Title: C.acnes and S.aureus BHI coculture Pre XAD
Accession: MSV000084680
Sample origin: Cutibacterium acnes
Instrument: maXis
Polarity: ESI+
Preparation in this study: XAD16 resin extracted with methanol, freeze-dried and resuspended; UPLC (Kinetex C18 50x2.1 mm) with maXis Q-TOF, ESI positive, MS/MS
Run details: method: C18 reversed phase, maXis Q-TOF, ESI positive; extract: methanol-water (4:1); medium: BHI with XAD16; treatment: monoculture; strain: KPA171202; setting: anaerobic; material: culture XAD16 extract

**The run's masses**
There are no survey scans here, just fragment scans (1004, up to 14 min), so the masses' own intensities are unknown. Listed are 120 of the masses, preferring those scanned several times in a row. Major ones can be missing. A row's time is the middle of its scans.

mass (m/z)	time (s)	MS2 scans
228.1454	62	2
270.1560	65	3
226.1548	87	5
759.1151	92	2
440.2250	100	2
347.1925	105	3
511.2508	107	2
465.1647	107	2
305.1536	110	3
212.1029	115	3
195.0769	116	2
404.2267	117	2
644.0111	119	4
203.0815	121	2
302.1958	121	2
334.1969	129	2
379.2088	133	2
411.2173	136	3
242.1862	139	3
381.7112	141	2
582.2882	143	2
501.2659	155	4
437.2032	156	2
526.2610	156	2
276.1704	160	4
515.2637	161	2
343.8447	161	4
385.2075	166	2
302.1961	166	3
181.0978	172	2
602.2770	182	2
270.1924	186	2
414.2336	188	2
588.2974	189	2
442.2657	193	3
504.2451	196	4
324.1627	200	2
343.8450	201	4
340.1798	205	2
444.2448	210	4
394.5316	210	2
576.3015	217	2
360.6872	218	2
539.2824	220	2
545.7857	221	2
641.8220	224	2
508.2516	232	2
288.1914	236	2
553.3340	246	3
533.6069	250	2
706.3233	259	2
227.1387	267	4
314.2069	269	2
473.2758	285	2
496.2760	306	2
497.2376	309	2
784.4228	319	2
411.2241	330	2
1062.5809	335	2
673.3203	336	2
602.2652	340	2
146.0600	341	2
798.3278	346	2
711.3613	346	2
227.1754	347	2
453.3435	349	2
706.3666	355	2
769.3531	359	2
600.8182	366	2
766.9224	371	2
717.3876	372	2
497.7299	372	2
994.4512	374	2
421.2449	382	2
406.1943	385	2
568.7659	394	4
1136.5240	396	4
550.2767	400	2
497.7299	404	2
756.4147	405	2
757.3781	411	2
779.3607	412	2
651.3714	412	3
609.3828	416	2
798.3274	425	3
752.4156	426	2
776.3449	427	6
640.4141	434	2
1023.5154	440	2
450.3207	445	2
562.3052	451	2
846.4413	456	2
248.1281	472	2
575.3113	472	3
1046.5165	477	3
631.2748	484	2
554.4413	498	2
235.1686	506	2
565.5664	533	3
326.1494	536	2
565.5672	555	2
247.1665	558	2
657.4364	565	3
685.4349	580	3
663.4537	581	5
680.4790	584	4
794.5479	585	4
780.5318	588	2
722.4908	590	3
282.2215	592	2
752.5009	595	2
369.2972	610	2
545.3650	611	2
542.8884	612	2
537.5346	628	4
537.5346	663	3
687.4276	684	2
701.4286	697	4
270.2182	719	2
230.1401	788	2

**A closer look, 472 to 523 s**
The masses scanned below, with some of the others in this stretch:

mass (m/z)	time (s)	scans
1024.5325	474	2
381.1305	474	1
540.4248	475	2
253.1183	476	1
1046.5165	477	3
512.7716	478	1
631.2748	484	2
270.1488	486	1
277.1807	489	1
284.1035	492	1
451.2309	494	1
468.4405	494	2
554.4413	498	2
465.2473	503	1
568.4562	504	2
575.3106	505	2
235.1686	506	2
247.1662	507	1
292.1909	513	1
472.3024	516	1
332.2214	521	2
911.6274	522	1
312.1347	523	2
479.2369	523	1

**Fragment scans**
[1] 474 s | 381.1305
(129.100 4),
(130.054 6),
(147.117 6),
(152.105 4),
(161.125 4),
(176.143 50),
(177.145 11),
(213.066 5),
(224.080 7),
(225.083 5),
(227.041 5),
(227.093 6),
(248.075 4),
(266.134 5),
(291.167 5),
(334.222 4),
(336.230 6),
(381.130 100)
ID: Ion formula C20H22NaO6+; adduct and structure open. Another ion of the same compound would help confirm this.

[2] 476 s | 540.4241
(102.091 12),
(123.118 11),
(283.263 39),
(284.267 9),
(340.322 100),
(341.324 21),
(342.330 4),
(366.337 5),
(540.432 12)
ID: C31H58NO6+; most likely C31H57NO6 as [M+H]+. No structure assigned. (p = 0.81). Class: Fatty Acyls.
Chance of each structure for C31H57NO6 [M+H]+: 23% CCCCCCCCCCCCCCCC(=O)OCCN1C(C)(C)CC(OC(=O)CCC(=O)O)CC1(C)C (in silico); 77% not listed
Assigned peaks: m/z 102.091 C5H12NO+; m/z 283.263 C18H35O2+; m/z 340.322 C21H42NO2+; m/z 366.337 C23H44NO2+

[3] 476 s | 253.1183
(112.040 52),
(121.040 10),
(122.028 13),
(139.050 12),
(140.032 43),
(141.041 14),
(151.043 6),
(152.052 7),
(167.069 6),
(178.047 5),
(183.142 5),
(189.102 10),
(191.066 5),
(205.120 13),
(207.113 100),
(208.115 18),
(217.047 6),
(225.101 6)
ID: Mass differences fit CH2O2 to 207.113. By mass alone: 139.050 C6H7N2O2+.

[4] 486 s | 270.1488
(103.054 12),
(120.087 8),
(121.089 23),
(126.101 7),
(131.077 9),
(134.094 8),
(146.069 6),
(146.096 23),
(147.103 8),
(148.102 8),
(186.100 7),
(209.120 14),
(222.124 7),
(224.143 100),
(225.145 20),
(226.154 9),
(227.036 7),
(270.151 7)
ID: C17H20NO2+; most likely C17H19NO2 as [M+H]+. No structure assigned. A better scan would help confirm this. (p = 0.86).
Assigned peaks: m/z 103.054 C8H7+; m/z 121.089 C8H11N+•; m/z 146.096 C10H12N+; m/z 209.120 C15H15N+•; m/z 224.143 C16H18N+ (CH2O2 lost); m/z 270.151 precursor

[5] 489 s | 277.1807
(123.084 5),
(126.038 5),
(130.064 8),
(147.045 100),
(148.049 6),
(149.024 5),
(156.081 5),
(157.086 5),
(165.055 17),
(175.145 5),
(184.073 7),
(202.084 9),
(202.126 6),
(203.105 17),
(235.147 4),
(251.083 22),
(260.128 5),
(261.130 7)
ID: Ion formula C17H25O3+; adduct and structure open. A better scan would help confirm this.

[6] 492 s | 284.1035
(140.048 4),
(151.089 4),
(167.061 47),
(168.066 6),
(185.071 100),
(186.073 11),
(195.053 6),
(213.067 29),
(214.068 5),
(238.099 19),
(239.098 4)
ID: Tentative composition C15H14N3O3+. A better scan would help confirm this.

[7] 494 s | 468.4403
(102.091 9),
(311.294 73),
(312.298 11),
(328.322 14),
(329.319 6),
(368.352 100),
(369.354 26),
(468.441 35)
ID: Tentatively CCCCCCCCCCCCCCCCCC(=O)OCCN1C(C)(C)CC(O)CC1(C)C or a related isomer (C29H57NO3, [M+H]+). A better scan would help confirm this. (p = 0.65).
Assigned peaks: m/z 102.091 C5H12NO+; m/z 311.294 C20H39O2+; m/z 368.352 C23H46NO2+; m/z 468.441 precursor

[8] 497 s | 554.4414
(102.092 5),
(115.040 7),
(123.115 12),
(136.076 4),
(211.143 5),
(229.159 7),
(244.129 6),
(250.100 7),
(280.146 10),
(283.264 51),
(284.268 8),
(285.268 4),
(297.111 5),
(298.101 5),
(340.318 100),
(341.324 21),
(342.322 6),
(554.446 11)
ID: Ion formula C32H60NO6+; adduct and structure open. A better scan would help confirm this.

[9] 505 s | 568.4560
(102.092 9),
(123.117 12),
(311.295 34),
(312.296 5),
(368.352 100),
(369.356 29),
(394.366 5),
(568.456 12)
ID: C33H62NO6+; most likely C33H61NO6 as [M+H]+. No structure assigned. (p = 0.85).
Chance of each structure for C33H61NO6 [M+H]+: 21% CCCCCCCCCCCCCCCCCC(=O)OCCN1C(C)(C)CC(OC(=O)CCC(=O)O)CC1(C)C (in silico); 79% not listed
Assigned peaks: m/z 123.117 C9H15+; m/z 311.295 C20H39O2+; m/z 368.352 C23H46NO2+; m/z 394.366 C25H48NO2+; m/z 568.456 precursor

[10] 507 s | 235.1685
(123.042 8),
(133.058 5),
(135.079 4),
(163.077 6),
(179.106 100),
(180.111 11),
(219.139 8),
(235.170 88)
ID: Likely 3,5-Ditert-butyl-4-hydroxybenzaldehyde, CC(C)(C)c1cc(C=O)cc(C(C)(C)C)c1O (C15H22O2, [M+H]+). A better scan would help confirm this. (p = 0.74).
Chance of each structure for C15H22O2 [M+H]+: 74% 3,5-Ditert-butyl-4-hydroxybenzaldehyde, CC(C)(C)c1cc(C=O)cc(C(C)(C)C)c1O; 11% 3,5-Di-tert-butylsalicylaldehyde, CC(C)(C)c1cc(C=O)c(O)c(C(C)(C)C)c1; 15% not listed
Assigned peaks: m/z 179.106 C11H15O2+ (C4H8 lost); m/z 235.170 precursor

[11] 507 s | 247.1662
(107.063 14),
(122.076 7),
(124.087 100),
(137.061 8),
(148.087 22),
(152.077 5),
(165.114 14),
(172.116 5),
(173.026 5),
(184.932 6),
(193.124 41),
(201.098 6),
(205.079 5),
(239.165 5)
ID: Tentative composition C12H19N6+. A better scan would help confirm this. (p = 0.90).
Assigned peaks: m/z 124.087 C6H10N3+; m/z 148.087 C8H10N3+ (C4H9N3 lost)

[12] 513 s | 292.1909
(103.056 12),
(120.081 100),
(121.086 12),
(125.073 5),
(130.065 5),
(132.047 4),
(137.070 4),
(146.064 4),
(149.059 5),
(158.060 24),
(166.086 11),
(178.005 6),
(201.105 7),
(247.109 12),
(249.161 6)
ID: C17H26NO3+; most likely C17H25NO3 as [M+H]+. No structure assigned. (p = 0.92). Class: Carboxylic acids and derivatives. A better scan would help confirm this.
Assigned peaks: m/z 120.081 C8H10N+; m/z 130.065 C9H8N+; m/z 149.059 C9H9O2+; m/z 158.060 C10H8NO+; m/z 166.086 C9H12NO2+

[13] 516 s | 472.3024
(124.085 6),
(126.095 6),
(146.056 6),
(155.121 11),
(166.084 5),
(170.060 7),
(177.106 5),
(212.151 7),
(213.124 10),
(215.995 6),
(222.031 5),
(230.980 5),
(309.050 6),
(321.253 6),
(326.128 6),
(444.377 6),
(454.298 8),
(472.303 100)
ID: Tentative composition C26H43NNaO5+. A better scan would help confirm this.

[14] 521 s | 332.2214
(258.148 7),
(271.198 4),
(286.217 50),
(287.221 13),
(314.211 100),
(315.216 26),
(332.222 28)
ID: Mass differences fit H2O to 314.211, CH2O2 to 286.217. Formula candidates: C20H30NO3+ 0.92. Top candidate: [M+H]+ of C20H29NO3. Assuming C20H30NO3+: assigned ions: 314.211 C20H28NO2+, 286.217 C19H28NO+, 258.148 C16H20NO2+.

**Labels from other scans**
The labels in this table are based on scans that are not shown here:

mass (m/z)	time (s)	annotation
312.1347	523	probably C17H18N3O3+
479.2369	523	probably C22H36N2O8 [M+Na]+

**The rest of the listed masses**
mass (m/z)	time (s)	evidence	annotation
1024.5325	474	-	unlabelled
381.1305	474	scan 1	probably C20H22NaO6+
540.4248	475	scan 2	probably C31H57NO6 [M+H]+
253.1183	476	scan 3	unlabelled
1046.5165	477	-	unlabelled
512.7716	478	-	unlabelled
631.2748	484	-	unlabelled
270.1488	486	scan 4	probably C17H19NO2 [M+H]+
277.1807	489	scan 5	probably C17H25O3+
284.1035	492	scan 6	tentatively C15H14N3O3+
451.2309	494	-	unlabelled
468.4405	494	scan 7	tentatively CCCCCCCCCCCCCCCCCC(=O)OCCN1C(C)(C)CC(O)CC1(C)C or an isomer, C29H57NO3 [M+H]+, usually a lab contaminant
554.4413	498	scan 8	probably C32H60NO6+
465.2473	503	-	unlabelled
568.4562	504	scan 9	probably C33H61NO6 [M+H]+
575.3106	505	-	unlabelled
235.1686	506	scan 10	likely 3,5-Ditert-butyl-4-hydroxybenzaldehyde, C15H22O2 [M+H]+, usually a lab contaminant
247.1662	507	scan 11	tentatively C12H19N6+
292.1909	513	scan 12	probably C17H25NO3 [M+H]+
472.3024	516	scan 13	tentatively C26H43NNaO5+
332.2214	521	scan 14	unlabelled
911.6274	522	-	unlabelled